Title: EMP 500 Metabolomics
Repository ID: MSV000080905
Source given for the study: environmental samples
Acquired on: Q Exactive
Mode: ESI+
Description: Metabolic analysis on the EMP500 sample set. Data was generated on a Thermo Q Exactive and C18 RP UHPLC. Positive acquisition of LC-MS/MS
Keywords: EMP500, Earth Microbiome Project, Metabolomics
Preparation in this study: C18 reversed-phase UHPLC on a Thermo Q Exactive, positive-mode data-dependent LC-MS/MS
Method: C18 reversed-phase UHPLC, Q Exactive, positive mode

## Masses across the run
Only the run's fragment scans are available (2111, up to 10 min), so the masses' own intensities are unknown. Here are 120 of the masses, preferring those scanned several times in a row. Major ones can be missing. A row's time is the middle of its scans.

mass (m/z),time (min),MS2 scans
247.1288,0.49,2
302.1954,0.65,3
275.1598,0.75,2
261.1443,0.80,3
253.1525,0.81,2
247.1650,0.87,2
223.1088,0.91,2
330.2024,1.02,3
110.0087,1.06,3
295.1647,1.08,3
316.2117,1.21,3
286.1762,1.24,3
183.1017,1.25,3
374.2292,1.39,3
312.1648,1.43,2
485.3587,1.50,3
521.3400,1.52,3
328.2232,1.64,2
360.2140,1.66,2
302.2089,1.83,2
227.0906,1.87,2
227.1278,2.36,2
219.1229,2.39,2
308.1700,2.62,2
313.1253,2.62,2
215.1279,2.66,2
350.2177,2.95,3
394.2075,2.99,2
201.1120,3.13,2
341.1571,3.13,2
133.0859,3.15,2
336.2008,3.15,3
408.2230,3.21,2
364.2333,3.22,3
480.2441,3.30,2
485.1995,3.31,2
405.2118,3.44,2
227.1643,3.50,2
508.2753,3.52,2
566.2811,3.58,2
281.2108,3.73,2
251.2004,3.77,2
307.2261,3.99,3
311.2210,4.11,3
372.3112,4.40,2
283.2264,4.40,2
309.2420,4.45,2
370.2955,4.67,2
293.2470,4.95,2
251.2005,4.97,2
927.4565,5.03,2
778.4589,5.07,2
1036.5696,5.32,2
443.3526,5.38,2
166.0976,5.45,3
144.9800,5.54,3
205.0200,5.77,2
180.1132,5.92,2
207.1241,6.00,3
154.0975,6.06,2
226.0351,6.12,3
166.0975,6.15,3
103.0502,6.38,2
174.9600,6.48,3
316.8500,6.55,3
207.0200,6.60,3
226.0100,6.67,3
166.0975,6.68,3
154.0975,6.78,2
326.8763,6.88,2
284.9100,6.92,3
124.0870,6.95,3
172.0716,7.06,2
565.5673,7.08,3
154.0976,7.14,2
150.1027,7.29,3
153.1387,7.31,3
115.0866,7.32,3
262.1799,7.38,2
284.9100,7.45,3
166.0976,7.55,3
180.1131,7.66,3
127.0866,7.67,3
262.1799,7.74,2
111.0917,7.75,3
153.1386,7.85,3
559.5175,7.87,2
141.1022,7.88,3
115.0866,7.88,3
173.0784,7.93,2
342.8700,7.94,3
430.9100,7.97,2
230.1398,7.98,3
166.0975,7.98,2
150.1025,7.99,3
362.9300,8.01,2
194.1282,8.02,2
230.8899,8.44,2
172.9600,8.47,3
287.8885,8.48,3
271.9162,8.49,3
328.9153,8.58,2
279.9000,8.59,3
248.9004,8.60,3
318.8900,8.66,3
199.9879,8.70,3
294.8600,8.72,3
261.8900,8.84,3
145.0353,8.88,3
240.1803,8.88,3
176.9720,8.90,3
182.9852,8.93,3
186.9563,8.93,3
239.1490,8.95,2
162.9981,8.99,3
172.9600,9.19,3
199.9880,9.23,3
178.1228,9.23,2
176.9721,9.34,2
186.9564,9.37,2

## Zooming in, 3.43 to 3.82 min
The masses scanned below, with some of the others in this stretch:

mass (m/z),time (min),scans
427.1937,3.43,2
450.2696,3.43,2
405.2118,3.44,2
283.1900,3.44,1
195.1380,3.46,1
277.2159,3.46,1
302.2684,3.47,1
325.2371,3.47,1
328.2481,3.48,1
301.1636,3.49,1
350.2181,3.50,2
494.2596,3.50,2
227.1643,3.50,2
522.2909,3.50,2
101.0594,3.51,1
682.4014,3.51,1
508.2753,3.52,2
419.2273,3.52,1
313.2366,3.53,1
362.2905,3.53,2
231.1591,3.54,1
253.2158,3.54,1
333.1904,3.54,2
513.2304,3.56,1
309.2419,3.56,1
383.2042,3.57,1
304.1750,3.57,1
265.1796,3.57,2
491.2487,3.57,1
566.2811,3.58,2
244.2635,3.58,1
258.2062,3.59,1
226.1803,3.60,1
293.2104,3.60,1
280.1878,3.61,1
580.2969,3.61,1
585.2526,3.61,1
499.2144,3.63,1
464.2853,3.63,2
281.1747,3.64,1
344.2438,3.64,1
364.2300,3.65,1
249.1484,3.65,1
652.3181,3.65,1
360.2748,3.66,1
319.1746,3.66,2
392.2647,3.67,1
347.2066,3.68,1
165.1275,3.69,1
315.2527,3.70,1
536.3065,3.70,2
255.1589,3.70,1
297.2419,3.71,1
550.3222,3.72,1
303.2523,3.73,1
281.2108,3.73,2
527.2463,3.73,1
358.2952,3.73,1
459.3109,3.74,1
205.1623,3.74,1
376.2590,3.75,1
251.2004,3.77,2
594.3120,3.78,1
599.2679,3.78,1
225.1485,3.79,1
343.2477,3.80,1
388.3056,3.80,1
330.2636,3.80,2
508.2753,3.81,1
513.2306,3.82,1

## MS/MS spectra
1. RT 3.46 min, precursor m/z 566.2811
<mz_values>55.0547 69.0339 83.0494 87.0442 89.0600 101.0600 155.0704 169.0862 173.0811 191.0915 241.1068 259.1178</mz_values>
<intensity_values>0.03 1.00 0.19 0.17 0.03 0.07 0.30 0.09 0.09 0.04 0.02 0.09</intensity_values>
C25H44NO13+; most likely C25H40O13 as [M+NH4]+. No structure assigned. Confidence 0.94. Likely class: Carboxylic acids and derivatives.
Assigned peaks:
  69.0339 C4H5O+
  83.0494 C5H7O+
  87.0442 C4H7O2+
  101.0600 C5H9O2+
  155.0704 C8H11O3+
  169.0862 C9H13O3+
  173.0811 C8H13O4+
  191.0915 C8H15O5+
  259.1178 C12H19O6+
Ranked candidates for C25H40O13 [M+NH4]+:
  COC(=O)CC(C)OC(=O)CC(C)OC(=O)CC(C)OC(=O)CC(C)OC(=O)CC(C)OC(=O)CC(C)O (in silico), p=0.20
  not listed, p=0.80

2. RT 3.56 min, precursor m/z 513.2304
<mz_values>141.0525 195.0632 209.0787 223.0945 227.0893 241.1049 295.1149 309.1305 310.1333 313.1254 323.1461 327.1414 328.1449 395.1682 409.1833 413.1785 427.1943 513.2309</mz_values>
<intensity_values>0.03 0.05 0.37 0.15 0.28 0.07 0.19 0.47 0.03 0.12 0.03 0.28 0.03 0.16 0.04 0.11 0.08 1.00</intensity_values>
C23H38NaO11+; most likely C23H38O11 as [M+Na]+. No structure assigned. Confidence 0.99.
Assigned peaks:
  141.0525 C5H10NaO3+
  195.0632 C8H12NaO4+
  209.0787 C9H14NaO4+
  223.0945 C10H16NaO4+
  227.0893 C9H16NaO5+
  241.1049 C10H18NaO5+
  295.1149 C13H20NaO6+
  309.1305 C14H22NaO6+
  313.1254 C13H22NaO7+
  323.1461 C15H24NaO6+
  327.1414 C14H24NaO7+
  409.1833 C19H30NaO8+
  513.2309 precursor

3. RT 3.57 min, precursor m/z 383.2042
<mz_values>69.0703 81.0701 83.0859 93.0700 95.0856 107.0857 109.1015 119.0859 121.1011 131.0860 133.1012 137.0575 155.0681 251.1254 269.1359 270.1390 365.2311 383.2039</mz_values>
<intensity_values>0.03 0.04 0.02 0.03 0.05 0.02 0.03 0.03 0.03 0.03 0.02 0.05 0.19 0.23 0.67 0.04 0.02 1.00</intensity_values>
C18H32NaO7+; most likely C18H32O7 as [M+Na]+. No structure assigned. Confidence 0.95.
Assigned peaks:
  81.0701 C6H9+
  93.0700 C7H9+
  95.0856 C7H11+
  109.1015 C8H13+
  119.0859 C9H11+
  137.0575 C6H10NaO2+
  155.0681 C6H12NaO3+
  251.1254 C12H20NaO4+
  269.1359 C12H22NaO5+
  383.2039 precursor
Ranked candidates for C18H32O7 [M+Na]+:
  CC1OC(OC2CCC(OC3CCC(O)OC3C)OC2C)CCC1O, p=0.05
  Stagonosporaic acid B, CCC(C)C(O)C(=O)OC(C(=O)OC(C(=O)O)C(C)CC)C(C)CC, p=0.04
  CCCC(O)CC(=O)OC(CCC)CC(=O)OC(CCC)CC(=O)O (in silico), p=0.04
  not listed, p=0.87

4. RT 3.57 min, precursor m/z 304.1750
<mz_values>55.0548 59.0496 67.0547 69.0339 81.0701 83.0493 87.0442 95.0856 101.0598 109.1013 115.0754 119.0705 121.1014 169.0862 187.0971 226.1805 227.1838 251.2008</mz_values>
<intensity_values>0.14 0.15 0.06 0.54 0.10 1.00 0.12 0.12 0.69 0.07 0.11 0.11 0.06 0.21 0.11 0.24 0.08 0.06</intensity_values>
The ion is C14H26NO6+. Confidence 0.99.
Assigned peaks:
  55.0548 C4H7+
  59.0496 C3H7O+
  67.0547 C5H7+
  69.0339 C4H5O+
  81.0701 C6H9+
  83.0493 C5H7O+
  87.0442 C4H7O2+
  95.0856 C7H11+
  101.0598 C5H9O2+
  109.1013 C8H13+
  115.0754 C6H11O2+
  119.0705 C5H11O3+
  121.1014 C9H13+
  169.0862 C9H13O3+
  187.0971 C9H15O4+
  226.1805 C13H24NO2+

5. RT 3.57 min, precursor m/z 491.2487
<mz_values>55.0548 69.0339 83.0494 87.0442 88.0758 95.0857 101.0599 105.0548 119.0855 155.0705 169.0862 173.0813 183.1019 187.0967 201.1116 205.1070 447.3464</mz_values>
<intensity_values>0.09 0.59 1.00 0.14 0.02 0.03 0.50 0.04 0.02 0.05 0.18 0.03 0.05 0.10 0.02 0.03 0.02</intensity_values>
Appears at about the same time as scan 2, and together they fit one molecule, C23H38O11, as [M+Na]+ there and [M+H]+ here. The ion is then C23H39O11+.
Assigned peaks:
  55.0548 C4H7+
  69.0339 C4H5O+
  83.0494 C5H7O+
  87.0442 C4H7O2+
  101.0599 C5H9O2+
  105.0548 C4H9O3+
  155.0705 C8H11O3+
  169.0862 C9H13O3+
  183.1019 C10H15O3+
  187.0967 C9H15O4+

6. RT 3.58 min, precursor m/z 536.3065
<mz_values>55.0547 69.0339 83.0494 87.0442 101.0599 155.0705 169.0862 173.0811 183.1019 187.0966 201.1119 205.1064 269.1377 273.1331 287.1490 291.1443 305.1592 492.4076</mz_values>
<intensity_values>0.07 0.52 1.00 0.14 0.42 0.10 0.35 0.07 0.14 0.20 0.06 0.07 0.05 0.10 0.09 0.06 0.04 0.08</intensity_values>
C25H46NO11+; most likely C25H42O11 as [M+NH4]+. No structure assigned. Confidence 0.96. Likely class: Carboxylic acids and derivatives.
Assigned peaks:
  55.0547 C4H7+
  69.0339 C4H5O+
  83.0494 C5H7O+
  87.0442 C4H7O2+
  101.0599 C5H9O2+
  155.0705 C8H11O3+
  169.0862 C9H13O3+
  173.0811 C8H13O4+
  183.1019 C10H15O3+
  187.0966 C9H15O4+
  201.1119 C10H17O4+
  205.1064 C9H17O5+
  269.1377 C14H21O5+
  273.1331 C13H21O6+
  287.1490 C14H23O6+
  291.1443 C13H23O7+
  305.1592 C14H25O7+

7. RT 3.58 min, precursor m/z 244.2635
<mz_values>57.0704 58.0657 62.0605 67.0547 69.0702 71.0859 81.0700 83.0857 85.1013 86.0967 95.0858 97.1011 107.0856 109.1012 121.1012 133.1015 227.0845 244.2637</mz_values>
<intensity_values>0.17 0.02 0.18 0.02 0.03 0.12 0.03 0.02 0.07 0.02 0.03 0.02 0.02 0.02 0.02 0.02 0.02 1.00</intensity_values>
C15H34NO+; most likely C15H33NO as [M+H]+. No structure assigned. Confidence 0.93.
Assigned peaks:
  57.0704 C4H9+
  58.0657 C3H8N+
  62.0605 C2H8NO+
  67.0547 C5H7+
  69.0702 C5H9+
  71.0859 C5H11+
  81.0700 C6H9+
  83.0857 C6H11+
  85.1013 C6H13+
  86.0967 C5H12N+
  95.0858 C7H11+
  97.1011 C7H13+
  109.1012 C8H13+
  244.2637 precursor
Ranked candidates for C15H33NO [M+H]+:
  2-(tridecan-2-ylamino)ethanol, CCCCCCCCCCCC(C)NCCO, p=0.22
  not listed, p=0.78

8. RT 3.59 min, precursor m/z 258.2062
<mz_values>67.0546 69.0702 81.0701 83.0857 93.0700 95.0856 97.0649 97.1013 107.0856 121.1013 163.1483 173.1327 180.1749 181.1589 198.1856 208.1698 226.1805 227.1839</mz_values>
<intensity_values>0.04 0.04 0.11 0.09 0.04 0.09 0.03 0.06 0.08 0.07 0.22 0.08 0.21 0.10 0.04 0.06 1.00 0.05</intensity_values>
C14H28NO3+; most likely C14H27NO3 as [M+H]+. No structure assigned. Confidence 0.99. Likely class: Fatty Acyls.
Assigned peaks:
  81.0701 C6H9+
  83.0857 C6H11+
  93.0700 C7H9+
  95.0856 C7H11+
  97.1013 C7H13+
  107.0856 C8H11+
  121.1013 C9H13+
  163.1483 C12H19+
  173.1327 C13H17+
  180.1749 C12H22N+
  181.1589 C12H21O+
  198.1856 C12H24NO+
  208.1698 C13H22NO+
  226.1805 C13H24NO2+
Ranked candidates for C14H27NO3 [M+H]+:
  COC(=O)CCCCCCCCCCCC(N)=O (in silico), p=0.09
  14-amino-14-oxotetradecanoic acid, NC(=O)CCCCCCCCCCCCC(=O)O (in silico), p=0.03
  not listed, p=0.88

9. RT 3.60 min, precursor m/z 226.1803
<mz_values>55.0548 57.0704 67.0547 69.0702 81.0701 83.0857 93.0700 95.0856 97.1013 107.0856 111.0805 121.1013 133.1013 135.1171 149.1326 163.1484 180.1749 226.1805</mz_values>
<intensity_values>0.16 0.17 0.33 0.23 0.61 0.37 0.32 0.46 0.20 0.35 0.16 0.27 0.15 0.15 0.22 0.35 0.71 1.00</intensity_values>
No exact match. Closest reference: FA 13:1;O2 ([M+H-H2O]+ 227.1642), shifted by -0.9840 (+HN -O). Ion formula C13H24NO2+. Most simply O replaced by NH (such as acid to amide), position undetermined. The link is tentative.
Assigned peaks:
  55.0548 C4H7+
  57.0704 C4H9+
  67.0547 C5H7+
  69.0702 C5H9+
  81.0701 C6H9+
  83.0857 C6H11+
  93.0700 C7H9+
  95.0856 C7H11+
  97.1013 C7H13+
  107.0856 C8H11+
  111.0805 C7H11O+
  121.1013 C9H13+
  135.1171 C10H15+
  163.1484 C12H19+
  180.1749 C12H22N+
  226.1805 precursor

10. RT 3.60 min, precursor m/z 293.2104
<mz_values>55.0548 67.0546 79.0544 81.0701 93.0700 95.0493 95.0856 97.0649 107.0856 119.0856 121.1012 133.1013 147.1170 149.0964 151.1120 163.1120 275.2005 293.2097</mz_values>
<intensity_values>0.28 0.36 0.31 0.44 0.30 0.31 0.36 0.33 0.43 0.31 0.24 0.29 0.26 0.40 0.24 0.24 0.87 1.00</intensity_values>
The ion is C18H29O3+. Confidence 1.00. Likely class: Fatty Acyls.
Assigned peaks:
  55.0548 C4H7+
  67.0546 C5H7+
  79.0544 C6H7+
  81.0701 C6H9+
  93.0700 C7H9+
  95.0493 C6H7O+
  95.0856 C7H11+
  97.0649 C6H9O+
  107.0856 C8H11+
  119.0856 C9H11+
  121.1012 C9H13+
  133.1013 C10H13+
  147.1170 C11H15+
  149.0964 C10H13O+
  151.1120 C10H15O+
  163.1120 C11H15O+
  275.2005 C18H27O2+
  293.2097 precursor

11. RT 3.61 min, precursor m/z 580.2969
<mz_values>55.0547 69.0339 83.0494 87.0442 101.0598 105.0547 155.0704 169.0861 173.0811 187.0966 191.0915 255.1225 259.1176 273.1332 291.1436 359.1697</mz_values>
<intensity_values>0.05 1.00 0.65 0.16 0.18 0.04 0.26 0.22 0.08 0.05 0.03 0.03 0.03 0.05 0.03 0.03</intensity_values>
C26H46NO13+; most likely C26H42O13 as [M+NH4]+. No structure assigned. Confidence 0.96.
Assigned peaks:
  55.0547 C4H7+
  69.0339 C4H5O+
  83.0494 C5H7O+
  87.0442 C4H7O2+
  101.0598 C5H9O2+
  155.0704 C8H11O3+
  169.0861 C9H13O3+
  173.0811 C8H13O4+
  187.0966 C9H15O4+
  273.1332 C13H21O6+

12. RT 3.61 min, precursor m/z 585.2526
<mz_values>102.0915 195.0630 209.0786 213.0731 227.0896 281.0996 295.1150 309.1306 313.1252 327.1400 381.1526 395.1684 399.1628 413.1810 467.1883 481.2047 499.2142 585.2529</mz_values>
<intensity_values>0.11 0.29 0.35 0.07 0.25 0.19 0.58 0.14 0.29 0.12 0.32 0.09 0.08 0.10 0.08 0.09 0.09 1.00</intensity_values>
Elutes with scan 11, and together they fit one molecule, C26H42O13, as [M+NH4]+ there and [M+Na]+ here. The ion is then C26H42NaO13+.
Assigned peaks:
  195.0630 C8H12NaO4+
  209.0786 C9H14NaO4+
  213.0731 C8H14NaO5+
  227.0896 C9H16NaO5+
  281.0996 C12H18NaO6+
  295.1150 C13H20NaO6+
  309.1306 C14H22NaO6+
  313.1252 C13H22NaO7+
  327.1400 C14H24NaO7+
  467.1883 C21H32NaO10+
  499.2142 C22H36NaO11+
  585.2529 precursor

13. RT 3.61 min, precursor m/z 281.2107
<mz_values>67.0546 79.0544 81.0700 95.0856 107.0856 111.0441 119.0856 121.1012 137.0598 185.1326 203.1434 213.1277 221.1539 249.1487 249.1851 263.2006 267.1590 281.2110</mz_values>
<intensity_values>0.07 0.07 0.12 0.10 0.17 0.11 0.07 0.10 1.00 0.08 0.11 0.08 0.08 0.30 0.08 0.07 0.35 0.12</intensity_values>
The ion is C17H29O3+. Confidence 0.99.
Assigned peaks:
  67.0546 C5H7+
  79.0544 C6H7+
  81.0700 C6H9+
  95.0856 C7H11+
  107.0856 C8H11+
  111.0441 C6H7O2+
  119.0856 C9H11+
  121.1012 C9H13+
  137.0598 C8H9O2+
  185.1326 C14H17+
  203.1434 C14H19O+
  221.1539 C14H21O2+
  249.1851 C16H25O2+
  263.2006 C17H27O2+
  281.2110 precursor

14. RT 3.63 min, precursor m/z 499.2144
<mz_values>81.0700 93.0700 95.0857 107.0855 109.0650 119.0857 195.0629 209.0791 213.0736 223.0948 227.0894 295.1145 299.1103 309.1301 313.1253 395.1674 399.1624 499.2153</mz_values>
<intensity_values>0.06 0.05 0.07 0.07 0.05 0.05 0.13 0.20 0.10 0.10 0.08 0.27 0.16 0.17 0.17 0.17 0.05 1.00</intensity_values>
C22H36NaO11+; most likely C22H36O11 as [M+Na]+. No structure assigned. Confidence 0.94.
Assigned peaks:
  81.0700 C6H9+
  93.0700 C7H9+
  95.0857 C7H11+
  107.0855 C8H11+
  109.0650 C7H9O+
  119.0857 C9H11+
  195.0629 C8H12NaO4+
  209.0791 C9H14NaO4+
  213.0736 C8H14NaO5+
  223.0948 C10H16NaO4+
  227.0894 C9H16NaO5+
  295.1145 C13H20NaO6+
  299.1103 C12H20NaO7+
  309.1301 C14H22NaO6+
  313.1253 C13H22NaO7+
  395.1674 C18H28NaO8+
  399.1624 C17H28NaO9+
  499.2153 precursor

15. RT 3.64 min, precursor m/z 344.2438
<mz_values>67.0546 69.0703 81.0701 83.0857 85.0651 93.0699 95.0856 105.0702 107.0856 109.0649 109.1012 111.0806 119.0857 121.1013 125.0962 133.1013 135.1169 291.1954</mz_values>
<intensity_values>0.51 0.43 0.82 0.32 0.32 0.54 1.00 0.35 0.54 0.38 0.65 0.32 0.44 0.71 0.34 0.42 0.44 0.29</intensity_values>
C18H34NO5+; most likely C18H30O5 as [M+NH4]+. No structure assigned. Confidence 0.91.
Assigned peaks:
  67.0546 C5H7+
  69.0703 C5H9+
  81.0701 C6H9+
  83.0857 C6H11+
  85.0651 C5H9O+
  93.0699 C7H9+
  95.0856 C7H11+
  105.0702 C8H9+
  107.0856 C8H11+
  109.0649 C7H9O+
  109.1012 C8H13+
  111.0806 C7H11O+
  119.0857 C9H11+
  121.1013 C9H13+
  125.0962 C8H13O+
  133.1013 C10H13+
  135.1169 C10H15+
  291.1954 C18H27O3+

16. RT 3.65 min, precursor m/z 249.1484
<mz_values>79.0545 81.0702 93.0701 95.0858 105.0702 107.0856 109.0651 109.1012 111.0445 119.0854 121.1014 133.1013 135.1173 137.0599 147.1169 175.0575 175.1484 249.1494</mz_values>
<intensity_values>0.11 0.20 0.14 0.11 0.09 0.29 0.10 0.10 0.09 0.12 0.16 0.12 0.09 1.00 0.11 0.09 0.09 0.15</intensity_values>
The ion is C15H21O3+. Confidence 1.00.
Assigned peaks:
  79.0545 C6H7+
  81.0702 C6H9+
  93.0701 C7H9+
  95.0858 C7H11+
  105.0702 C8H9+
  107.0856 C8H11+
  109.0651 C7H9O+
  109.1012 C8H13+
  111.0445 C6H7O2+
  119.0854 C9H11+
  121.1014 C9H13+
  133.1013 C10H13+
  135.1173 C10H15+
  137.0599 C8H9O2+
  147.1169 C11H15+
  175.1484 C13H19+
  249.1494 precursor

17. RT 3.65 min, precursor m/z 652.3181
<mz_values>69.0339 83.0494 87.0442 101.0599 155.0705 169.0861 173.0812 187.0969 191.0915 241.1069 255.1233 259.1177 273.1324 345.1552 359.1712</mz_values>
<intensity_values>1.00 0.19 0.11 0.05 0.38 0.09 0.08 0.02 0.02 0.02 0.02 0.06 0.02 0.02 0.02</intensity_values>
C29H50NO15+; most likely C29H46O15 as [M+NH4]+. No structure assigned. Confidence 0.84. Likely class: Carboxylic acids and derivatives.
Assigned peaks:
  69.0339 C4H5O+
  83.0494 C5H7O+
  87.0442 C4H7O2+
  101.0599 C5H9O2+
  155.0705 C8H11O3+
  169.0861 C9H13O3+
  173.0812 C8H13O4+
  259.1177 C12H19O6+
Ranked candidates for C29H46O15 [M+NH4]+:
  COC(=O)CC(C)OC(=O)CC(C)OC(=O)CC(C)OC(=O)CC(C)OC(=O)CC(C)OC(=O)CC(C)OC(=O)CC(C)O (in silico), p=0.17
  not listed, p=0.83

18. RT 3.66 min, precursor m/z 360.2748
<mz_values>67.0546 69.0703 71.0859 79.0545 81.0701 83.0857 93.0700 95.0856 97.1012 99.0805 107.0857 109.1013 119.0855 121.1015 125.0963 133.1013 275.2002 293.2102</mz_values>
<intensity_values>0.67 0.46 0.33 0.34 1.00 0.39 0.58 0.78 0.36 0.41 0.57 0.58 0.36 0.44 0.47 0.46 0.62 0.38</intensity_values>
C19H38NO5+; most likely C19H34O5 as [M+NH4]+. No structure assigned. Confidence 0.99. Likely class: Fatty Acyls.
Assigned peaks:
  67.0546 C5H7+
  69.0703 C5H9+
  71.0859 C5H11+
  79.0545 C6H7+
  81.0701 C6H9+
  83.0857 C6H11+
  93.0700 C7H9+
  95.0856 C7H11+
  97.1012 C7H13+
  99.0805 C6H11O+
  107.0857 C8H11+
  109.1013 C8H13+
  119.0855 C9H11+
  121.1015 C9H13+
  125.0963 C8H13O+
  133.1013 C10H13+
  275.2002 C18H27O2+
  293.2102 C18H29O3+

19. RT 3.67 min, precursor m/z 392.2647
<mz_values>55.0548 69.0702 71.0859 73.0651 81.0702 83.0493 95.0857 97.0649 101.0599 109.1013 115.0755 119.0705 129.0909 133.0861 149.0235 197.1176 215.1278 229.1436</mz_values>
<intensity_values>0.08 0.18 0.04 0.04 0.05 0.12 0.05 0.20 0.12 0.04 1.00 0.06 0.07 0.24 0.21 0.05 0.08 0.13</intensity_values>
C19H38NO7+; most likely C19H34O7 as [M+NH4]+. No structure assigned. Confidence 0.91.
Assigned peaks:
  55.0548 C4H7+
  69.0702 C5H9+
  71.0859 C5H11+
  73.0651 C4H9O+
  81.0702 C6H9+
  83.0493 C5H7O+
  95.0857 C7H11+
  97.0649 C6H9O+
  101.0599 C5H9O2+
  115.0755 C6H11O2+
  119.0705 C5H11O3+
  129.0909 C7H13O2+
  133.0861 C6H13O3+
  149.0235 C8H5O3+
  197.1176 C11H17O3+
  215.1278 C11H19O4+
  229.1436 C12H21O4+

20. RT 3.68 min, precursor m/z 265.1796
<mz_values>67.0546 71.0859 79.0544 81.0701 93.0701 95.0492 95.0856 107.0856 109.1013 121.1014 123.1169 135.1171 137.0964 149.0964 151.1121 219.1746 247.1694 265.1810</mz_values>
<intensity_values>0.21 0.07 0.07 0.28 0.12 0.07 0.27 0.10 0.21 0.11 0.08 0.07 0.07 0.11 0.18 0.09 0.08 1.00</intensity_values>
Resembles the [M+H]+ spectrum of FA 18:3;O (m/z 295.2268); the precursor differs by -C2H6. Likely C16H24O3, observed as [M+H]+. The formula is firmer than the structure.
Assigned peaks:
  67.0546 C5H7+
  71.0859 C5H11+
  79.0544 C6H7+
  81.0701 C6H9+
  93.0701 C7H9+
  95.0492 C6H7O+
  95.0856 C7H11+
  107.0856 C8H11+
  109.1013 C8H13+
  121.1014 C9H13+
  123.1169 C9H15+
  135.1171 C10H15+
  137.0964 C9H13O+
  149.0964 C10H13O+
  151.1121 C10H15O+
  247.1694 C16H23O2+
  265.1810 precursor

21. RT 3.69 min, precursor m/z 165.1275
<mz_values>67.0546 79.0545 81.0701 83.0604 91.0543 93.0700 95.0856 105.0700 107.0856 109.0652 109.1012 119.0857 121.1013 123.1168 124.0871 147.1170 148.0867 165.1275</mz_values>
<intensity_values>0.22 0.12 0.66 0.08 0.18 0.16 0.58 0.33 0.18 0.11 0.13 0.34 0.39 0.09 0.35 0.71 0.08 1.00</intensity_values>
The ion is C11H17O+. Confidence 1.00. Likely class: Organooxygen compounds.
Assigned peaks:
  67.0546 C5H7+
  79.0545 C6H7+
  81.0701 C6H9+
  91.0543 C7H7+
  93.0700 C7H9+
  95.0856 C7H11+
  105.0700 C8H9+
  107.0856 C8H11+
  109.0652 C7H9O+
  109.1012 C8H13+
  119.0857 C9H11+
  121.1013 C9H13+
  123.1168 C9H15+
  147.1170 C11H15+
  165.1275 precursor

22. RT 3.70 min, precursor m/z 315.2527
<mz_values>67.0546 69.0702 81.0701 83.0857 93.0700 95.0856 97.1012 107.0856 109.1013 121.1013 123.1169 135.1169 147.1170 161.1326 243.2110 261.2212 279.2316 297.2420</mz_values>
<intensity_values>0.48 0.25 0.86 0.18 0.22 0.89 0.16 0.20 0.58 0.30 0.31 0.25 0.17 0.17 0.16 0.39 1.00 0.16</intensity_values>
C18H35O4+; most likely C18H34O4 as [M+H]+. No structure assigned. Confidence 0.81.
Assigned peaks:
  67.0546 C5H7+
  69.0702 C5H9+
  81.0701 C6H9+
  83.0857 C6H11+
  93.0700 C7H9+
  95.0856 C7H11+
  97.1012 C7H13+
  107.0856 C8H11+
  109.1013 C8H13+
  121.1013 C9H13+
  123.1169 C9H15+
  135.1169 C10H15+
  147.1170 C11H15+
  161.1326 C12H17+
  243.2110 C18H27+
  261.2212 C18H29O+
  279.2316 C18H31O2+
  297.2420 C18H33O3+
Ranked candidates for C18H34O4 [M+H]+:
  18-hydroxy-(9,10)-epoxy-octadecanoate, O=C(O)CCCCCCCC1OC1CCCCCCCCO, p=0.10
  not listed, p=0.90

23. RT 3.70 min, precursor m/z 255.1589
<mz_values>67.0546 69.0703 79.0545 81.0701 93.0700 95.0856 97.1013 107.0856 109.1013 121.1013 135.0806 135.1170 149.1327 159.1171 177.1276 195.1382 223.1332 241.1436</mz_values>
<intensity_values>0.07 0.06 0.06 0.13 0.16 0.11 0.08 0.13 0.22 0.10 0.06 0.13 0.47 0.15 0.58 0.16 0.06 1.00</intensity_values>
C14H23O4+; most likely C14H22O4 as [M+H]+. No structure assigned. Confidence 0.95.
Assigned peaks:
  67.0546 C5H7+
  69.0703 C5H9+
  79.0545 C6H7+
  81.0701 C6H9+
  93.0700 C7H9+
  95.0856 C7H11+
  97.1013 C7H13+
  107.0856 C8H11+
  109.1013 C8H13+
  121.1013 C9H13+
  135.0806 C9H11O+
  135.1170 C10H15+
  149.1327 C11H17+
  159.1171 C12H15+
  177.1276 C12H17O+
  195.1382 C12H19O2+
  223.1332 C13H19O3+
  241.1436 C13H21O4+

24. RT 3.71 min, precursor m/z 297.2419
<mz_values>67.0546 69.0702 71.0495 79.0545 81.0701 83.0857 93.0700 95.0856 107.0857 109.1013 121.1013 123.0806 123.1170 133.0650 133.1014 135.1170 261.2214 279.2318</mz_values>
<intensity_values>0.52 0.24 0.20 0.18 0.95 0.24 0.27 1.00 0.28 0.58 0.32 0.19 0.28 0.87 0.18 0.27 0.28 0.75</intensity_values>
Appears at about the same time as scan 22, and together they fit one molecule, C18H34O4, as [M+H]+ there and [M+H-H2O]+ here. The ion is then C18H33O3+.
Assigned peaks:
  67.0546 C5H7+
  69.0702 C5H9+
  71.0495 C4H7O+
  79.0545 C6H7+
  81.0701 C6H9+
  83.0857 C6H11+
  93.0700 C7H9+
  95.0856 C7H11+
  107.0857 C8H11+
  109.1013 C8H13+
  121.1013 C9H13+
  123.0806 C8H11O+
  123.1170 C9H15+
  133.0650 C9H9O+
  133.1014 C10H13+
  135.1170 C10H15+
  261.2214 C18H29O+
  279.2318 C18H31O2+

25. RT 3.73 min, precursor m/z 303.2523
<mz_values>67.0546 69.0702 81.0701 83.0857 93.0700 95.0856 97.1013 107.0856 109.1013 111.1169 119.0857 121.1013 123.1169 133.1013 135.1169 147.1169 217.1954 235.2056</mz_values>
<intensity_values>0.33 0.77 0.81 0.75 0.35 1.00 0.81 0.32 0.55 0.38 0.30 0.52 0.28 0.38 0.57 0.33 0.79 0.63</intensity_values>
C17H35O4+; most likely C17H34O4 as [M+H]+. No structure assigned. Confidence 0.99. Likely class: Fatty Acyls.
Assigned peaks:
  67.0546 C5H7+
  69.0702 C5H9+
  81.0701 C6H9+
  83.0857 C6H11+
  93.0700 C7H9+
  95.0856 C7H11+
  97.1013 C7H13+
  107.0856 C8H11+
  109.1013 C8H13+
  111.1169 C8H15+
  119.0857 C9H11+
  121.1013 C9H13+
  123.1169 C9H15+
  133.1013 C10H13+
  135.1169 C10H15+
  147.1169 C11H15+
  217.1954 C16H25+
  235.2056 C16H27O+
Ranked candidates for C17H34O4 [M+H]+:
  methyl 10,16-dihydroxyhexadecanoate, COC(=O)CCCCCCCCC(O)CCCCCCO, p=0.28
  methyl 9,16-dihydroxyhexadecanoate, COC(=O)CCCCCCCC(O)CCCCCCCO, p=0.14
  methyl 7,16-dihydroxyhexadecanoate, COC(=O)CCCCCC(O)CCCCCCCCCO, p=0.04
  methyl 8,16-dihydroxyhexadecanoate, COC(=O)CCCCCCC(O)CCCCCCCCO, p=0.03
  not listed, p=0.51

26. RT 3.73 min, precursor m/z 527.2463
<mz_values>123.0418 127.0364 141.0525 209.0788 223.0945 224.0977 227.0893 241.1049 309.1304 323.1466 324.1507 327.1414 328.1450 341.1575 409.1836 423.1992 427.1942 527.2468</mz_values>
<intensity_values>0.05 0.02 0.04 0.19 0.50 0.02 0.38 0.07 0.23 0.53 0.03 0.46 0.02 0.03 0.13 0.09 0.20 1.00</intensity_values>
C24H40NaO11+; most likely C24H40O11 as [M+Na]+. No structure assigned. Confidence 0.95.
Assigned peaks:
  123.0418 C5H8NaO2+
  141.0525 C5H10NaO3+
  209.0788 C9H14NaO4+
  223.0945 C10H16NaO4+
  227.0893 C9H16NaO5+
  241.1049 C10H18NaO5+
  309.1304 C14H22NaO6+
  323.1466 C15H24NaO6+
  327.1414 C14H24NaO7+
  341.1575 C15H26NaO7+
  527.2468 precursor

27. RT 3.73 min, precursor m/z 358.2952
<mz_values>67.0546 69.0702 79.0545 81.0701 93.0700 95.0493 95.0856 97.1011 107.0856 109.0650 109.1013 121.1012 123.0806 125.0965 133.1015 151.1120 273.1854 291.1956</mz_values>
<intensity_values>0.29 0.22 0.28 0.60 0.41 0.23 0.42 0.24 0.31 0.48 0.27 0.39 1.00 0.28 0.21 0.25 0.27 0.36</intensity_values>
The ion is C20H40NO4+. Confidence 0.93.
Assigned peaks:
  67.0546 C5H7+
  69.0702 C5H9+
  79.0545 C6H7+
  81.0701 C6H9+
  93.0700 C7H9+
  95.0493 C6H7O+
  95.0856 C7H11+
  97.1011 C7H13+
  107.0856 C8H11+
  109.0650 C7H9O+
  109.1013 C8H13+
  121.1012 C9H13+
  123.0806 C8H11O+
  125.0965 C8H13O+
  133.1015 C10H13+
  151.1120 C10H15O+

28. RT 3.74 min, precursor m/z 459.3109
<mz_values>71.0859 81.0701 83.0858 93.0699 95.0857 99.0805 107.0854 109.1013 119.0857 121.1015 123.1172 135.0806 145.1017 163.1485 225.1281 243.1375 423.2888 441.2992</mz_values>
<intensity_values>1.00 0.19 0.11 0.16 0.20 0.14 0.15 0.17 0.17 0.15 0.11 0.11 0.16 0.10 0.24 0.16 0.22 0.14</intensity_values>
The ion is C28H43O5+. Confidence 0.99.
Assigned peaks:
  71.0859 C5H11+
  81.0701 C6H9+
  83.0858 C6H11+
  93.0699 C7H9+
  95.0857 C7H11+
  99.0805 C6H11O+
  107.0854 C8H11+
  109.1013 C8H13+
  119.0857 C9H11+
  121.1015 C9H13+
  123.1172 C9H15+
  135.0806 C9H11O+
  145.1017 C11H13+
  163.1485 C12H19+
  225.1281 C16H17O+
  243.1375 C16H19O2+
  423.2888 C28H39O3+
  441.2992 C28H41O4+

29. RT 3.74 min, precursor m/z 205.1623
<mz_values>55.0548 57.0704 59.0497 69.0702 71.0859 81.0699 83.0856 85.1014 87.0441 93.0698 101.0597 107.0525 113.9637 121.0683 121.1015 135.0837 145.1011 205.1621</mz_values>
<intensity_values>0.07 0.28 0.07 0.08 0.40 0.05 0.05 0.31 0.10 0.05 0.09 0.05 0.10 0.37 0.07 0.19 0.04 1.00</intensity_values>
C11H25OS+; most likely C11H24OS as [M+H]+. No structure assigned. Confidence 0.94.
Assigned peaks:
  55.0548 C4H7+
  57.0704 C4H9+
  59.0497 C3H7O+
  69.0702 C5H9+
  71.0859 C5H11+
  81.0699 C6H9+
  83.0856 C6H11+
  85.1014 C6H13+
  107.0525 C4H11OS+
  121.0683 C5H13OS+
  135.0837 C6H15OS+
  205.1621 precursor

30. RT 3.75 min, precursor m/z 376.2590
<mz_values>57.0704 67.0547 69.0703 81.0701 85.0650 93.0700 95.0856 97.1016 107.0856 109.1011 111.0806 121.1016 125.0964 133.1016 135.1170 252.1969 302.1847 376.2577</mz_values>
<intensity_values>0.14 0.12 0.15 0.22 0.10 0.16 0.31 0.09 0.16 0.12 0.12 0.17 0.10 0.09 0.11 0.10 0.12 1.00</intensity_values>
[M+H]+ of C21H33N3O3; best candidate, uncertain: CC(C)(C)C(=O)Nc1cc(NC(=O)C(C)(C)C)cc(NC(=O)C(C)(C)C)c1. This scan alone may not settle the call. Confidence 0.55.
Assigned peaks:
  57.0704 C4H9+
  67.0547 C5H7+
  69.0703 C5H9+
  81.0701 C6H9+
  85.0650 C5H9O+
  93.0700 C7H9+
  95.0856 C7H11+
  97.1016 C7H13+
  107.0856 C8H11+
  109.1011 C8H13+
  111.0806 C7H11O+
  121.1016 C9H13+
  125.0964 C8H13O+
  133.1016 C10H13+
  135.1170 C10H15+
  252.1969 C15H26NO2+
  302.1847 C17H24N3O2+
  376.2577 precursor
Ranked candidates for C21H33N3O3 [M+H]+:
  CC(C)(C)C(=O)Nc1cc(NC(=O)C(C)(C)C)cc(NC(=O)C(C)(C)C)c1, p=0.55
  CC(C)(C)C(=O)Nc1cccc(NC(=O)C(C)(C)C)c1NC(=O)C(C)(C)C, p=0.03
  not listed, p=0.42

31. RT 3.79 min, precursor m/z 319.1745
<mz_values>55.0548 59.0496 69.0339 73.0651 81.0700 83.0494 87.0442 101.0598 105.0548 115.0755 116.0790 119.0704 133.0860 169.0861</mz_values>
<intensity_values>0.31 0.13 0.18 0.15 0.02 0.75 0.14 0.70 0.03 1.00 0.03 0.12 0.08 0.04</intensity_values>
C15H27O7+; most likely C15H26O7 as [M+H]+. No structure assigned. Confidence 0.99.
Assigned peaks:
  55.0548 C4H7+
  59.0496 C3H7O+
  69.0339 C4H5O+
  73.0651 C4H9O+
  83.0494 C5H7O+
  87.0442 C4H7O2+
  101.0598 C5H9O2+
  115.0755 C6H11O2+
  119.0704 C5H11O3+
  133.0860 C6H13O3+
  169.0861 C9H13O3+

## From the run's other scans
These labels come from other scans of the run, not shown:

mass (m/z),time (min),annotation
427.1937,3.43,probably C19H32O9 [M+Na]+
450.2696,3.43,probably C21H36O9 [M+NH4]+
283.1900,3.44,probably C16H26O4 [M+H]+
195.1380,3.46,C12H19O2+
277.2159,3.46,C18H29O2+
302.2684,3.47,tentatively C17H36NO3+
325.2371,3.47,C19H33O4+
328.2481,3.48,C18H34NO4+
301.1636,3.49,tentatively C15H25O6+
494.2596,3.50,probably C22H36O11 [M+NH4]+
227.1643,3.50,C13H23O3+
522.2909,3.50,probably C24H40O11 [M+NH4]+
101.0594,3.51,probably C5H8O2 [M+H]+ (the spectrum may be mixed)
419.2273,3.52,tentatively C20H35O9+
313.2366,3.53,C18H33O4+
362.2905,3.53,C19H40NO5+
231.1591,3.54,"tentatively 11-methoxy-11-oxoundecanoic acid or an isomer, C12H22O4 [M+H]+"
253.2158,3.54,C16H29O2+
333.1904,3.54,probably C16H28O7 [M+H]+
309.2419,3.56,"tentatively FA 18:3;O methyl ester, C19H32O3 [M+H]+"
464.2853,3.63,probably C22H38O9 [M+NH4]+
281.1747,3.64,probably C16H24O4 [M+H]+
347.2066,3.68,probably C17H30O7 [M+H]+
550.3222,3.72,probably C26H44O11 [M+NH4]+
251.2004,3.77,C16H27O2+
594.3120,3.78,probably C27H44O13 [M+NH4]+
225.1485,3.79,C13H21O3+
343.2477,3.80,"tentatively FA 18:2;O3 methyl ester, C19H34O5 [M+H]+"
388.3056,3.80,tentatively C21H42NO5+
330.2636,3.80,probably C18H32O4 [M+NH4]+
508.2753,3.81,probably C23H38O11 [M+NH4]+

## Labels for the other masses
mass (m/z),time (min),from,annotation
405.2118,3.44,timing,probably [M+H]+ of the molecule that gives 427.1937 (C19H32O9)
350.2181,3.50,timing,probably [M+NH4]+ of the molecule that gives 333.1904 (C16H28O7)
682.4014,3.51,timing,probably [2M+NH4]+ of the molecule that gives 333.1904 (C16H28O7)
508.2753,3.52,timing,probably [M+NH4]+ of the molecule that gives 513.2304 (C23H38O11)
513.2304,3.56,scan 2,probably C23H38O11 [M+Na]+
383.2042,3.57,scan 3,probably C18H32O7 [M+Na]+
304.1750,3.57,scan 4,C14H26NO6+
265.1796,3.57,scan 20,probably C16H24O3 [M+H]+
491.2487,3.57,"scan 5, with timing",probably [M+H]+ of the molecule that gives 513.2304 (C23H38O11)
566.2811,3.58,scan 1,probably C25H40O13 [M+NH4]+
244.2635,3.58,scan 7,probably C15H33NO [M+H]+
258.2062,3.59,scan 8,probably C14H27NO3 [M+H]+
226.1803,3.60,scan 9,C13H24NO2+
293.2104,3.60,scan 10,C18H29O3+
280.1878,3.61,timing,probably [M+Na]+ of the molecule that gives 258.2062 (C14H27NO3)
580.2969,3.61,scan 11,probably C26H42O13 [M+NH4]+
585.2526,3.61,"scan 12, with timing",probably [M+Na]+ of the molecule that gives 580.2969 (C26H42O13)
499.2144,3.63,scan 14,probably C22H36O11 [M+Na]+
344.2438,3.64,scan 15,probably C18H30O5 [M+NH4]+
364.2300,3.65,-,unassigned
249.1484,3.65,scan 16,C15H21O3+
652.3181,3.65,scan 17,probably C29H46O15 [M+NH4]+
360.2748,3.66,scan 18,probably C19H34O5 [M+NH4]+
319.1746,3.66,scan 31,probably C15H26O7 [M+H]+
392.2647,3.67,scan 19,probably C19H34O7 [M+NH4]+
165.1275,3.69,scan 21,C11H17O+
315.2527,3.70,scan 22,probably C18H34O4 [M+H]+
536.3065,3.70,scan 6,probably C25H42O11 [M+NH4]+
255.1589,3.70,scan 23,probably C14H22O4 [M+H]+
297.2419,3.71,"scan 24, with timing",probably [M+H-H2O]+ of the molecule that gives 315.2527 (C18H34O4)
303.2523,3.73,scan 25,probably C17H34O4 [M+H]+
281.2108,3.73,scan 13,C17H29O3+
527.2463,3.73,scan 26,probably C24H40O11 [M+Na]+
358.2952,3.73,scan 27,C20H40NO4+
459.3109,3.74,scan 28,C28H43O5+
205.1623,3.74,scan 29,probably C11H24OS [M+H]+
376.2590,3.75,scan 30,"tentatively CC(C)(C)C(=O)Nc1cc(NC(=O)C(C)(C)C)cc(NC(=O)C(C)(C)C)c1, C21H33N3O3 [M+H]+, usually a lab contaminant"
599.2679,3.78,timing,probably [M+Na]+ of the molecule that gives 594.3120 (C27H44O13)
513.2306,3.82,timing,probably [M+Na]+ of the molecule that gives 508.2753 (C23H38O11)

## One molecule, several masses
- At 3.43 min, 2 masses probably come from one molecule, C19H32O9: 427.1937 [M+Na]+ and 405.2118 [M+H]+.
- At 3.54 min, 3 masses probably come from one molecule, C16H28O7: 333.1904 [M+H]+, 350.2181 [M+NH4]+ and 682.4014 [2M+NH4]+.
- At 3.56 min, 3 masses probably come from one molecule, C23H38O11: 513.2304 [M+Na]+, 491.2487 [M+H]+ and 508.2753 [M+NH4]+.
- At 3.59 min, 2 masses probably come from one molecule, C14H27NO3: 258.2062 [M+H]+ and 280.1878 [M+Na]+.
- At 3.61 min, 2 masses probably come from one molecule, C26H42O13: 580.2969 [M+NH4]+ and 585.2526 [M+Na]+.
- At 3.70 min, 2 masses probably come from one molecule, C18H34O4: 315.2527 [M+H]+ and 297.2419 [M+H-H2O]+.
- At 3.78 min, 2 masses probably come from one molecule, C27H44O13: 594.3120 [M+NH4]+ and 599.2679 [M+Na]+.
- At 3.81 min, 2 masses probably come from one molecule, C23H38O11: 508.2753 [M+NH4]+ and 513.2306 [M+Na]+.